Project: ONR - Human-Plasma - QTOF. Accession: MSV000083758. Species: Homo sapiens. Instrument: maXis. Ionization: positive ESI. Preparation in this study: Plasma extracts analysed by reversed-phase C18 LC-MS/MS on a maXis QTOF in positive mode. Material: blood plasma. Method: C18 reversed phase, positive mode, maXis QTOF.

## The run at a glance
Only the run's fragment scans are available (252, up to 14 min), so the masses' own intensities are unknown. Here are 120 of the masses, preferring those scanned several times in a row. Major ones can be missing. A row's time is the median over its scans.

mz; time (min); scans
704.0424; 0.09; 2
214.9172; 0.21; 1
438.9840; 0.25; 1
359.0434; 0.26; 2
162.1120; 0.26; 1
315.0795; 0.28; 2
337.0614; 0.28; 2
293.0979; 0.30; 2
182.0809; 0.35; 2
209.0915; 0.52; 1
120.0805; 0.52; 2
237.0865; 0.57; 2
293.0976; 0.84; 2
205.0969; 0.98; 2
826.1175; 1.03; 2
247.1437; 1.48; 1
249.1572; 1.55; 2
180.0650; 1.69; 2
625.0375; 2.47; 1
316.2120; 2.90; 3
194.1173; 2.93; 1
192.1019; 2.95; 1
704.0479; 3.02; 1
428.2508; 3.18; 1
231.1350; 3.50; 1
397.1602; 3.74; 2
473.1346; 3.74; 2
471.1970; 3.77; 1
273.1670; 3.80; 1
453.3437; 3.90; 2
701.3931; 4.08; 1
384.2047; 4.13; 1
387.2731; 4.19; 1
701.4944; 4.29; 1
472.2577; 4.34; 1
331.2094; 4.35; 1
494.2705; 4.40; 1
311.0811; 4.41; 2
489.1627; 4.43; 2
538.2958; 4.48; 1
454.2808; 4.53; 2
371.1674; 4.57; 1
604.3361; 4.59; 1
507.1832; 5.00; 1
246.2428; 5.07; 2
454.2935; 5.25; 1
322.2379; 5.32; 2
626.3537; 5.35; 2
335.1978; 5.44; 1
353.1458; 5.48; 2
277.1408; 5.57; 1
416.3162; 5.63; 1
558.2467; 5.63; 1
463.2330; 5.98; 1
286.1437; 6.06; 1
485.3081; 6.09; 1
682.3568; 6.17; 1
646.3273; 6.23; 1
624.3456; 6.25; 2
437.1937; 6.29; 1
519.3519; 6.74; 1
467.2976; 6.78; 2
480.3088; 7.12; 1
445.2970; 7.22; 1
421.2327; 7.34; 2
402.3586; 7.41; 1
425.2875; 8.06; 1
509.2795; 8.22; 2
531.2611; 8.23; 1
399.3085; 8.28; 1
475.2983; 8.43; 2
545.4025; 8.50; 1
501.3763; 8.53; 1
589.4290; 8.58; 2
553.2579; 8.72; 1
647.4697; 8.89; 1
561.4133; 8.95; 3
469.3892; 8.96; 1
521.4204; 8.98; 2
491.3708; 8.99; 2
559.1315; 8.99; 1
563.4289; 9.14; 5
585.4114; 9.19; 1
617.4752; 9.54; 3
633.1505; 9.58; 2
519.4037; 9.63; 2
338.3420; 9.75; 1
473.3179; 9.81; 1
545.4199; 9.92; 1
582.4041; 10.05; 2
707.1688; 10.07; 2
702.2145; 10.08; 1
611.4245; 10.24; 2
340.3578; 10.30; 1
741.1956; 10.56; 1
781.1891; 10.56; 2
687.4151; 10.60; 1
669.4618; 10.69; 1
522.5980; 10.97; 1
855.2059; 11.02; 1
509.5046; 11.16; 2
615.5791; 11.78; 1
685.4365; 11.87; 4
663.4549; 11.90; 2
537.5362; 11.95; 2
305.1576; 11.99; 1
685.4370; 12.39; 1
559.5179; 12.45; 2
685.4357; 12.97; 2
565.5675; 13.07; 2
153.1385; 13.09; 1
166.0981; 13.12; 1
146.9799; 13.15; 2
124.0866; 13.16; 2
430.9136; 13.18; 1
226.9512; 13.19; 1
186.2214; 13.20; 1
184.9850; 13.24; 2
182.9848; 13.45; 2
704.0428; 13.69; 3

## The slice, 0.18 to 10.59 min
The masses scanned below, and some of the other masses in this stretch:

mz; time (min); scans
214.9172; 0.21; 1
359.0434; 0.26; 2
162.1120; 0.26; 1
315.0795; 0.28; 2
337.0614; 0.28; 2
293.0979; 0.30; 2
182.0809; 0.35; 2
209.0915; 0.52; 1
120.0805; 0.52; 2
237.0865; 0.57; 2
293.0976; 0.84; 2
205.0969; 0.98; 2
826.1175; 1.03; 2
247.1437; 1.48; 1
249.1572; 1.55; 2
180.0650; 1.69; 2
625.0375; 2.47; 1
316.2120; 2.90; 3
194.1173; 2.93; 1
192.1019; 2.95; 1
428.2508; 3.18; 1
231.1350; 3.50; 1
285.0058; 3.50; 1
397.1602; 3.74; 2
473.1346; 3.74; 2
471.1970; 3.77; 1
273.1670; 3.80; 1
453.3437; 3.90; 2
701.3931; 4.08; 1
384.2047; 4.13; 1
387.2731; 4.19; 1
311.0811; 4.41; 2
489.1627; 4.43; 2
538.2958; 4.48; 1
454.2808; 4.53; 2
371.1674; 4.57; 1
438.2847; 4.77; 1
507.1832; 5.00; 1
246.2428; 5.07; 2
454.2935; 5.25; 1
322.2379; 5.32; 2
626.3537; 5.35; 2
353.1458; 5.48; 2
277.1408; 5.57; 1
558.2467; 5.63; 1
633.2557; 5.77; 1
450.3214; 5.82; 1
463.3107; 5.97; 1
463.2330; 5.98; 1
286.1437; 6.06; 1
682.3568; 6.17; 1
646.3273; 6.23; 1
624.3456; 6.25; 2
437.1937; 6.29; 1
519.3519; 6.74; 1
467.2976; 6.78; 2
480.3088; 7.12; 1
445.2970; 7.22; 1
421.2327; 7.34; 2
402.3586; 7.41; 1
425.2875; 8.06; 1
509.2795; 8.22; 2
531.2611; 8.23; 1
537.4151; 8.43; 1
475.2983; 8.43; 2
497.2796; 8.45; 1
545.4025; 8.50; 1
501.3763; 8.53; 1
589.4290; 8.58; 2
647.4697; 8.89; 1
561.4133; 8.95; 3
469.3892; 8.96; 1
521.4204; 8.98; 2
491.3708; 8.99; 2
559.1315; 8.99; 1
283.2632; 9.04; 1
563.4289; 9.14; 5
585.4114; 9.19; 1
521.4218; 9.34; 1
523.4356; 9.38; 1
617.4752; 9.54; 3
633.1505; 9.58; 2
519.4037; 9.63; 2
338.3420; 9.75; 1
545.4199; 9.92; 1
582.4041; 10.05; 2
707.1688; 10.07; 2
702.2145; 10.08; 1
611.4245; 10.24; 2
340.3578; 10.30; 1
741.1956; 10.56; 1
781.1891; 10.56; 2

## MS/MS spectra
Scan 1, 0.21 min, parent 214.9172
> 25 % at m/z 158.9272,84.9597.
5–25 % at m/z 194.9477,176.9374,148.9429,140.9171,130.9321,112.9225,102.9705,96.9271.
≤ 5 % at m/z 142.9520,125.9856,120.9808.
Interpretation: Likely inorganic or metal-containing ion.

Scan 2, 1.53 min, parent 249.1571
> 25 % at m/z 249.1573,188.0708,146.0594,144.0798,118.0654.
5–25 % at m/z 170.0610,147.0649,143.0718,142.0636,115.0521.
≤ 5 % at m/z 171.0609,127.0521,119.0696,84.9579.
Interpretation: Ion formula C12H22N2NaO2+; adduct and structure open. This ion alone may not settle the call. Some main peaks are unassigned, so the spectrum may be mixed.

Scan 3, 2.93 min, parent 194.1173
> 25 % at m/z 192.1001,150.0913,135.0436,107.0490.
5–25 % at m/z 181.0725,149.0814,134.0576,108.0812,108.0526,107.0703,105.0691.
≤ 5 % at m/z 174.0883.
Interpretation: Ion formula C11H16NO2+; adduct and structure open. This scan alone may not settle the call.
Structure candidates, most likely first: (4-carboxyphenyl)methyl-trimethylazanium, C[N+](C)(C)Cc1ccc(C(=O)O)cc1 as [M]+, p=0.13; 2-phenyl-2-(trimethylazaniumyl)acetate, C[N+](C)(C)C(C(=O)[O-])c1ccccc1 as [M+H]+, p=0.03; C[N+](C)(C)CC(=O)c1ccc(O)cc1 as [M]+ (in silico), p=0.03; other, p=0.81
Annotated peaks: 150.0913 C9H12NO+; 135.0436 C8H7O2+; 108.0812 C7H10N+; 107.0490 C7H7O+; 105.0691 C8H9+

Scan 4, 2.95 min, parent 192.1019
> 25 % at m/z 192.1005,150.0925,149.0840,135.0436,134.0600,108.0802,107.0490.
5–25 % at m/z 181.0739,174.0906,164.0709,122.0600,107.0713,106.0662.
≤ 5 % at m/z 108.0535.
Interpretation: Ion formula C11H14NO2+; adduct and structure open. Likely class: Pyridines and derivatives.
Annotated peaks: 192.1005 precursor; 174.0906 C11H12NO+; 164.0709 C9H10NO2+; 149.0840 C9H11NO+•; 135.0436 C8H7O2+; 134.0600 C8H8NO+; 122.0600 C7H8NO+; 108.0802 C7H10N+; 107.0490 C7H7O+

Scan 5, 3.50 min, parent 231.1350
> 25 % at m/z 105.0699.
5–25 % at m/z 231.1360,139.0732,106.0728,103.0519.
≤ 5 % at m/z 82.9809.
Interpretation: Tentatively 2-N-[(2-methylphenyl)methyl]-1,3,5-triazine-2,4,6-triamine, Cc1ccccc1CNc1nc(N)nc(N)n1 (C11H14N6, [M+H]+). Likely class: Benzene and substituted derivatives.
Structure candidates for C11H14N6 [M+H]+, most likely first: 2-N-[(2-methylphenyl)methyl]-1,3,5-triazine-2,4,6-triamine, Cc1ccccc1CNc1nc(N)nc(N)n1, p=0.50; 2-N-[(4-methylphenyl)methyl]-1,3,5-triazine-2,4,6-triamine, Cc1ccc(CNc2nc(N)nc(N)n2)cc1, p=0.04; other, p=0.46

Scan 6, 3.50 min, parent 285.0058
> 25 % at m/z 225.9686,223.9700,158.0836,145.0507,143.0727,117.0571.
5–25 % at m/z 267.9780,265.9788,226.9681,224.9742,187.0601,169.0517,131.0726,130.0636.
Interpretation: Likely metal adduct ion.

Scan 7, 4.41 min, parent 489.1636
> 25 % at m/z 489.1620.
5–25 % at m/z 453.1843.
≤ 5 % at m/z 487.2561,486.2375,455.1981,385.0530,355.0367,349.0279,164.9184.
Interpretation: Ion formula probably C24H31ClNaO7+. This scan alone may not settle the call.

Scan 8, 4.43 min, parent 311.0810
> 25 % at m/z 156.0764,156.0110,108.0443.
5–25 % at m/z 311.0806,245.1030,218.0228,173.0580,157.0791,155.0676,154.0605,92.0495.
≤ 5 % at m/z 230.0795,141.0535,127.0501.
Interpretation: Likely Sulfadimethoxine, COc1cc(NS(=O)(=O)c2ccc(N)cc2)nc(OC)n1 (C12H14N4O4S, [M+H]+). Likely class: Benzene and substituted derivatives.
Structure candidates for C12H14N4O4S [M+H]+, most likely first: Sulfadimethoxine, COc1cc(NS(=O)(=O)c2ccc(N)cc2)nc(OC)n1, p=0.79; sulphamoprine, COc1cc(OC)nc(NS(=O)(=O)c2ccc(N)cc2)n1, p=0.09; Sulfadoxine, COc1ncnc(NS(=O)(=O)c2ccc(N)cc2)c1OC, p=0.05; other, p=0.07
Annotated peaks: 311.0806 precursor; 245.1030 C12H13N4O2+; 218.0228 C6H8N3O4S+ from *S(=O)(=O)Nc1cc(OC)nc(OC)n1; 156.0764 C6H10N3O2+ from *Nc1cc(OC)nc(OC)n1; 156.0110 C6H6NO2S+ from *S(=O)(=O)c1ccc(N)cc1; 154.0605 C6H8N3O2+ from *Nc1cc(OC)nc(OC)n1; 108.0443 C6H6NO+; 92.0495 C6H6N+ from *c1ccc(N)cc1

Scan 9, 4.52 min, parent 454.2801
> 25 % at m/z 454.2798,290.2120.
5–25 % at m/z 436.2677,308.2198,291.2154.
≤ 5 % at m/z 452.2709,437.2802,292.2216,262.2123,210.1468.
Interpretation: Likely formula C24H39NO7 ([M+H]+, ion C24H40NO7+).
Annotated peaks: 454.2798 precursor; 436.2677 C24H38NO6+; 308.2198 C18H30NO3+; 290.2120 C18H28NO2+

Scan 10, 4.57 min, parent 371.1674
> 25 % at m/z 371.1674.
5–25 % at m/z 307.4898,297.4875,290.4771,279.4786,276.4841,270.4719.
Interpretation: Ion formula probably C16H28NaO8+. This ion alone may not settle the call.

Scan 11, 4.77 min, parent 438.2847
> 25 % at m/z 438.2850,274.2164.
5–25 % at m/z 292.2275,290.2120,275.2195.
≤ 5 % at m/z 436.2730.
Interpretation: Ion formula probably C24H40NO6+.
Annotated peaks: 438.2850 precursor; 292.2275 C18H30NO2+; 290.2120 C18H28NO2+; 274.2164 C18H28NO+

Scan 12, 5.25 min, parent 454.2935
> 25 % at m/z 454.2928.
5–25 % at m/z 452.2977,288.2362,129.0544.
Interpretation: Ion formula probably C26H41NNaO4+. This ion alone may not settle the call.

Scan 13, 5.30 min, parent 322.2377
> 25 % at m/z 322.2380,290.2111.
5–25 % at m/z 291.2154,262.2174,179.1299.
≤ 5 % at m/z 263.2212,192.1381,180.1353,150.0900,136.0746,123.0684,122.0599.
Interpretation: Tentatively methyl 12-(5-hydroxy-6-methyl-2-pyridinyl)dodecanoate, COC(=O)CCCCCCCCCCCc1ccc(O)c(C)n1 or a related isomer (C19H31NO3, [M+H]+).
Structure candidates for C19H31NO3 [M+H]+, most likely first: methyl 12-(5-hydroxy-6-methyl-2-pyridinyl)dodecanoate, COC(=O)CCCCCCCCCCCc1ccc(O)c(C)n1, p=0.27; other, p=0.73
Annotated peaks: 322.2380 precursor; 290.2111 C18H28NO2+; 179.1299 C11H17NO+•; 136.0746 C8H10NO+; 122.0599 C7H8NO+

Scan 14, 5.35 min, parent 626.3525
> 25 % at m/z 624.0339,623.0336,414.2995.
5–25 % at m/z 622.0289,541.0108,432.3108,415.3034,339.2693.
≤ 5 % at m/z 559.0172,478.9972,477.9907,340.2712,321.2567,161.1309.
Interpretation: Likely formula C32H51NO11 ([M+H]+, ion C32H52NO11+). Some main peaks are unassigned, so the spectrum may be mixed.

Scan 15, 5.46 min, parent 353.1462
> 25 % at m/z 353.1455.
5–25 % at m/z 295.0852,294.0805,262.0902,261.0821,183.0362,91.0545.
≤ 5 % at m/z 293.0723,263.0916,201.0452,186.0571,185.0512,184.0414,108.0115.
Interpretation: [M]+ of C25H22P: Benzyltriphenylphosphonium, c1ccc(C[P+](c2ccccc2)(c2ccccc2)c2ccccc2)cc1.

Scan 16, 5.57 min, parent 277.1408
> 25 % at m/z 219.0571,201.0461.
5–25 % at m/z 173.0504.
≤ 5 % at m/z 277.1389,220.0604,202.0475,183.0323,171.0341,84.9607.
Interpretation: Ion formula C14H22NaO4+; adduct and structure open. This ion alone may not settle the call. Some main peaks are unassigned, so the spectrum may be mixed.

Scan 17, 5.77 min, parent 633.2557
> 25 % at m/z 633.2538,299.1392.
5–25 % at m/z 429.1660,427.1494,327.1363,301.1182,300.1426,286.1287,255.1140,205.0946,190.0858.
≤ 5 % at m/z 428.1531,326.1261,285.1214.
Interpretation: Ion formula probably C33H37N4O9+.
Annotated peaks: 633.2538 precursor; 429.1660 C22H25N2O7+; 427.1494 C22H23N2O7+; 327.1363 C23H19O2+; 301.1182 C16H17N2O4+; 299.1392 C17H19N2O3+; 286.1287 C13H20NO6+; 190.0858 C11H12NO2+

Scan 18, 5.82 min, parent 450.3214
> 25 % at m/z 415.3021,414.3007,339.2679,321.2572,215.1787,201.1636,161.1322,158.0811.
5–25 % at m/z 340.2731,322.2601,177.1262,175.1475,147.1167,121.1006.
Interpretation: Likely Glycoursodeoxycholic acid, CC(CCC(=O)NCC(=O)O)C1CCC2C3C(O)CC4CC(O)CCC4(C)C3CCC12C (C26H43NO5, [M+H]+). Likely class: Steroids and steroid derivatives.
Structure candidates for C26H43NO5 [M+H]+, most likely first: Glycoursodeoxycholic acid, CC(CCC(=O)NCC(=O)O)C1CCC2C3C(O)CC4CC(O)CCC4(C)C3CCC12C, p=0.84; glycodeoxycholic acid, CC(CCC(=O)NCC(=O)O)C1CCC2C3CCC4CC(O)CCC4(C)C3CC(O)C12C, p=0.03; other, p=0.13
Annotated peaks: 414.3007 C26H40NO3+; 339.2679 C24H35O+; 321.2572 C24H33+; 215.1787 C16H23+; 201.1636 C15H21+; 177.1262 C12H17O+; 175.1475 C13H19+; 161.1322 C12H17+; 158.0811 C7H12NO3+ from *C(C)CCC(=O)NCC(=O)O; 147.1167 C11H15+; 121.1006 C9H13+

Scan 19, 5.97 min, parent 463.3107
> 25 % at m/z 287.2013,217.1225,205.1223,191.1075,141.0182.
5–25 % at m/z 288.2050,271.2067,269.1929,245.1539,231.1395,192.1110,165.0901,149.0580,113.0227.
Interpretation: Low-mass fragments fit 113.0227 C5H5O3+.

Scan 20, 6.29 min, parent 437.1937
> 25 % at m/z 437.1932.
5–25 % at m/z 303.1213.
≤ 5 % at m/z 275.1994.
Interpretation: Ion formula probably C24H30NaO6+. This scan alone may not settle the call.
Structure candidates for C24H30O6 [M+Na]+, most likely first: CCc1ccc(C2OC3COC(c4ccc(CC)cc4)OC3C(C(O)CO)O2)cc1, p=0.15; Dimethyldibenzylidene sorbitol, Cc1ccc(C2OC3COC(c4ccc(C)c(C)c4)OC3C(C(O)CO)O2)cc1C, p=0.05; other, p=0.80
Annotated peaks: 437.1932 precursor; 303.1213 C17H19O5+; 275.1994 C18H27O2+

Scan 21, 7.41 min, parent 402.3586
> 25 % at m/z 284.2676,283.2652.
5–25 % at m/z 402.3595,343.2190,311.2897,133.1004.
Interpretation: Ion formula C23H48NO4+; adduct and structure open. This scan alone may not settle the call.

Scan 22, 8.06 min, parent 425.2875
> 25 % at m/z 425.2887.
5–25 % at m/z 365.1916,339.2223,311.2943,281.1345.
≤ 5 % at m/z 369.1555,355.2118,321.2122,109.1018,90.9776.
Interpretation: Ion formula probably C22H42NaO6+. This scan alone may not settle the call.

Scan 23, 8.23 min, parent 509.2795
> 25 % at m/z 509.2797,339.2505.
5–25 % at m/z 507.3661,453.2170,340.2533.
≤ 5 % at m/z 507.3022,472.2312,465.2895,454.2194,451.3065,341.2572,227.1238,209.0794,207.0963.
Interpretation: Ion formula probably C29H43NaO4P+. This ion alone may not settle the call.

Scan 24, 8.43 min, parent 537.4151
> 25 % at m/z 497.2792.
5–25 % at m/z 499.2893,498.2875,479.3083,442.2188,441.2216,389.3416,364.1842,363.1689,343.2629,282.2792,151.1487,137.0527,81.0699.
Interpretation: Low-mass fragments fit 81.0699 C6H9+.

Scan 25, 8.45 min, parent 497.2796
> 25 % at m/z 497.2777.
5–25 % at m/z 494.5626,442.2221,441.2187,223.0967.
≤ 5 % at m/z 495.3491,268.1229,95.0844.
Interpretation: Ion formula probably C24H41N4O5S+. This scan alone may not settle the call.

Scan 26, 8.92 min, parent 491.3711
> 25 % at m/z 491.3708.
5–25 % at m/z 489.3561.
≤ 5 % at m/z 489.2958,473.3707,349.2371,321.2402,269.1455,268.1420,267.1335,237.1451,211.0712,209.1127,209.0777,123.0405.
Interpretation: Ion formula probably C30H51O5+. This scan alone may not settle the call.

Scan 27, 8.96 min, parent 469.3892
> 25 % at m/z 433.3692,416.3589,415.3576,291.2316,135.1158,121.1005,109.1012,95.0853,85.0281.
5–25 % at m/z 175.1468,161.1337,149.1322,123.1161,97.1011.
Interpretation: Ion formula probably C28H53O5+. This scan alone may not settle the call.
Annotated peaks: 415.3576 C28H47O2+; 175.1468 C13H19+; 149.1322 C11H17+; 135.1158 C10H15+; 123.1161 C9H15+; 121.1005 C9H13+; 109.1012 C8H13+; 97.1011 C7H13+; 95.0853 C7H11+; 85.0281 C4H5O2+

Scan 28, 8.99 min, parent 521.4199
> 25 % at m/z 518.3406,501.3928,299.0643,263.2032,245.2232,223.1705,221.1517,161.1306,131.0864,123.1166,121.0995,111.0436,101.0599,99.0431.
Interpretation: Ion formula probably C32H57O5+.

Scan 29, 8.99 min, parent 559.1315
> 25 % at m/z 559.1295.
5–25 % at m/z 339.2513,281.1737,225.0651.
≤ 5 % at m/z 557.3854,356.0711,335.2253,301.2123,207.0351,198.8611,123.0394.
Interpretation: Likely siloxane background ion. This scan alone may not settle the call.

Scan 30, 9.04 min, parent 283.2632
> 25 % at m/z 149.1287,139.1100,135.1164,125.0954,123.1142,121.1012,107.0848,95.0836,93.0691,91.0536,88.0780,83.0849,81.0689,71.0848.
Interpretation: Ion formula C18H35O2+; adduct and structure open.

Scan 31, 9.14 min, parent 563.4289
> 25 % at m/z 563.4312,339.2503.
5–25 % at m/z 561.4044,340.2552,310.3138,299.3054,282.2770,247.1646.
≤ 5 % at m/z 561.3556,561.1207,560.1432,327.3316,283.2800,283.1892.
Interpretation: Ion formula probably C32H60NaO6+. This scan alone may not settle the call.
Annotated peaks: 563.4312 precursor; 283.1892 C16H27O4+

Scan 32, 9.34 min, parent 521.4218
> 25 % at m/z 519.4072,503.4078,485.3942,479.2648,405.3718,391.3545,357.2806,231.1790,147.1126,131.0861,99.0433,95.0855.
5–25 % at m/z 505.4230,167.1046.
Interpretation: Ion formula probably C32H57O5+. This scan alone may not settle the call.

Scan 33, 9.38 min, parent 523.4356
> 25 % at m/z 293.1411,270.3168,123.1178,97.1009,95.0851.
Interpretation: Ion formula probably C32H59O5+. This scan alone may not settle the call.

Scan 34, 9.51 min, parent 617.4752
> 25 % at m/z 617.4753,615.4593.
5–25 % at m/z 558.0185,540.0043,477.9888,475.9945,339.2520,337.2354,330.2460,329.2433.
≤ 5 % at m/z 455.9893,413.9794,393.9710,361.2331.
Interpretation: Ion formula probably C36H66NaO6+. This scan alone may not settle the call.

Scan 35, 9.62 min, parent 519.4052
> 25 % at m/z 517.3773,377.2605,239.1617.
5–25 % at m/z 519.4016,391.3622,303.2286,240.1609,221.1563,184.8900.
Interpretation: Ion formula probably C32H55O5+. This scan alone may not settle the call. Some main peaks are unassigned, so the spectrum may be mixed.

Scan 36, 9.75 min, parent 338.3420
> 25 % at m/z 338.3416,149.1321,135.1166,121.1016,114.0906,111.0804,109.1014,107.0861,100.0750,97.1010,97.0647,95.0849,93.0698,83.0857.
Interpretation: Likely formula C22H43NO ([M+H]+, ion C22H44NO+). Likely class: Fatty Acyls.
Annotated peaks: 338.3416 precursor; 149.1321 C11H17+; 135.1166 C10H15+; 121.1016 C9H13+; 114.0906 C6H12NO+; 111.0804 C7H11O+; 109.1014 C8H13+; 107.0861 C8H11+; 100.0750 C5H10NO+; 97.1010 C7H13+; 97.0647 C6H9O+; 95.0849 C7H11+; 93.0698 C7H9+; 83.0857 C6H11+

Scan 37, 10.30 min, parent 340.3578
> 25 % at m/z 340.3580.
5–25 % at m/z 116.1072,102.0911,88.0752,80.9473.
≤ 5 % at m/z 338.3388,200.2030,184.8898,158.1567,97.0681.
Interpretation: Likely formula C22H45NO ([M+H]+, ion C22H46NO+).
Structure candidates for C22H45NO [M+H]+, most likely first: Docosanamide, CCCCCCCCCCCCCCCCCCCCCC(N)=O, p=0.22; N-decyldodecanamide, CCCCCCCCCCCC(=O)NCCCCCCCCCC, p=0.13; N-ethylicosanamide, CCCCCCCCCCCCCCCCCCCC(=O)NCC, p=0.05; other, p=0.60
Annotated peaks: 340.3580 precursor; 116.1072 C6H14NO+; 102.0911 C5H12NO+; 88.0752 C4H10NO+

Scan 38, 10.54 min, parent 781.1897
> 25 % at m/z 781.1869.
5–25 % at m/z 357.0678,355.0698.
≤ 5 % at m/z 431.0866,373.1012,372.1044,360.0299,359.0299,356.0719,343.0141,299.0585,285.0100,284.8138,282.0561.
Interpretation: Likely siloxane background ion. This scan alone may not settle the call.

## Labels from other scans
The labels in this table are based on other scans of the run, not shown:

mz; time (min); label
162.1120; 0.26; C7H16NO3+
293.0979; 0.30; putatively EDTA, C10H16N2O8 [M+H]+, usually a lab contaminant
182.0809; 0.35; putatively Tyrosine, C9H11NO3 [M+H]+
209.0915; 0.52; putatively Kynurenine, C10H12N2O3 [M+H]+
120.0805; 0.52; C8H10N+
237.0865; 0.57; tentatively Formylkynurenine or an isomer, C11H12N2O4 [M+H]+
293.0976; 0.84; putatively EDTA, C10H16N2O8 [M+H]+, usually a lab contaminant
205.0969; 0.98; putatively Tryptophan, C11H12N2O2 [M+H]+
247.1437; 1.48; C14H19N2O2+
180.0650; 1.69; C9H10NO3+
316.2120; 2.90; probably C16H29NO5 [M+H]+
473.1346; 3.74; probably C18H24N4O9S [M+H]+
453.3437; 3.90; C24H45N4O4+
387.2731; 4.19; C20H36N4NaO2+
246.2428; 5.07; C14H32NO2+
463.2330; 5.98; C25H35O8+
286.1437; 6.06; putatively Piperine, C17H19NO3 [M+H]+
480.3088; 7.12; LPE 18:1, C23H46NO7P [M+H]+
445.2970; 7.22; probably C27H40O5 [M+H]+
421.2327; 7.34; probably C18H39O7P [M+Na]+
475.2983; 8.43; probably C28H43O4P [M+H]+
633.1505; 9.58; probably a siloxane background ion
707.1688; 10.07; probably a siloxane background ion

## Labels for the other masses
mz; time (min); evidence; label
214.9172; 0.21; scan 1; probably an inorganic or metal-containing ion
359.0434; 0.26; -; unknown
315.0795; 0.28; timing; probably [M+Na]+ of the molecule that gives 293.0979 (putatively EDTA), usually a lab contaminant
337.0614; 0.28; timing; probably [M+2Na-H]+ of the molecule that gives 293.0979 (putatively EDTA), usually a lab contaminant
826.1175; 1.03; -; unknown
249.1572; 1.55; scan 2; probably C12H22N2NaO2+ (the spectrum may be mixed)
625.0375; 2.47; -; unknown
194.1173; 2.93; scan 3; probably C11H16NO2+
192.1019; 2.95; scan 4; C11H14NO2+
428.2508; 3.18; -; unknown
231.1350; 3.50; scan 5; tentatively 2-N-[(2-methylphenyl)methyl]-1,3,5-triazine-2,4,6-triamine, C11H14N6 [M+H]+
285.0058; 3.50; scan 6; probably a metal adduct ion
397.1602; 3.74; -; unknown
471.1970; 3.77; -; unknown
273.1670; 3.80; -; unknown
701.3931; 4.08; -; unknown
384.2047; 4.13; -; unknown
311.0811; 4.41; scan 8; likely Sulfadimethoxine, C12H14N4O4S [M+H]+, often an added standard
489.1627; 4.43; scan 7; tentatively C24H31ClNaO7+
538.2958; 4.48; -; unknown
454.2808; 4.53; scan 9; probably C24H39NO7 [M+H]+
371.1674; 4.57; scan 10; tentatively C16H28NaO8+
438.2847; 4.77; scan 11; tentatively C24H40NO6+
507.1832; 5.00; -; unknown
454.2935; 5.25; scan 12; tentatively C26H41NNaO4+
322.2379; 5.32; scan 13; tentatively methyl 12-(5-hydroxy-6-methyl-2-pyridinyl)dodecanoate or an isomer, C19H31NO3 [M+H]+
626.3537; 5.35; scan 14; probably C32H51NO11 [M+H]+ (the spectrum may be mixed)
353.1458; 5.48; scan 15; likely Benzyltriphenylphosphonium, C25H22P [M]+, usually a lab contaminant
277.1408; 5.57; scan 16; probably C14H22NaO4+ (the spectrum may be mixed)
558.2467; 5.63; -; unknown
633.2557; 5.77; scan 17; tentatively C33H37N4O9+
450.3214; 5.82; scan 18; likely Glycoursodeoxycholic acid, C26H43NO5 [M+H]+
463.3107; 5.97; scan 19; unknown
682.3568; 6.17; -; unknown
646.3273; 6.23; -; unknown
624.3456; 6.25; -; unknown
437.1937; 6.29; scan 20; tentatively C24H30NaO6+
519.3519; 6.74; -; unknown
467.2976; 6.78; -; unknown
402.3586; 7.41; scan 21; probably C23H48NO4+
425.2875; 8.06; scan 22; tentatively C22H42NaO6+
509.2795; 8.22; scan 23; tentatively C29H43NaO4P+
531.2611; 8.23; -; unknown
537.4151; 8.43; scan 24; unknown
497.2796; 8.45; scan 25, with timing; tentatively C24H41N4O5S+, though it may just be [M+Na]+ of the molecule that gives 475.2983 (C28H43O4P)
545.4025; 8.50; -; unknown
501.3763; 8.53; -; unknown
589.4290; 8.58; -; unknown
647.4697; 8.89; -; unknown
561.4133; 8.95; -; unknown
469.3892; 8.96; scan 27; tentatively C28H53O5+
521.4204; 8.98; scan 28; tentatively C32H57O5+
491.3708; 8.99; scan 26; tentatively C30H51O5+
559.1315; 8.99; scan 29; probably a siloxane background ion
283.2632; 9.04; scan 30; probably C18H35O2+
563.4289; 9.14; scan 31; tentatively C32H60NaO6+
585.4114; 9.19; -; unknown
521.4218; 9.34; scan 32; tentatively C32H57O5+
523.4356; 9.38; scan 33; tentatively C32H59O5+
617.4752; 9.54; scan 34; tentatively C36H66NaO6+
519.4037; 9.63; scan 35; tentatively C32H55O5+ (the spectrum may be mixed)
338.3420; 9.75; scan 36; probably C22H43NO [M+H]+
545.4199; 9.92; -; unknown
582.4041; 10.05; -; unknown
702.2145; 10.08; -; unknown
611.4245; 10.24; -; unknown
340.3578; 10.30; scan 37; probably C22H45NO [M+H]+
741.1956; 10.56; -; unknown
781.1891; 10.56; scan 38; probably a siloxane background ion

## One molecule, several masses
- At 0.30 min, 3 masses probably come from one molecule, putatively EDTA (C10H16N2O8), usually a lab contaminant: 293.0979 [M+H]+, 315.0795 [M+Na]+ and 337.0614 [M+2Na-H]+.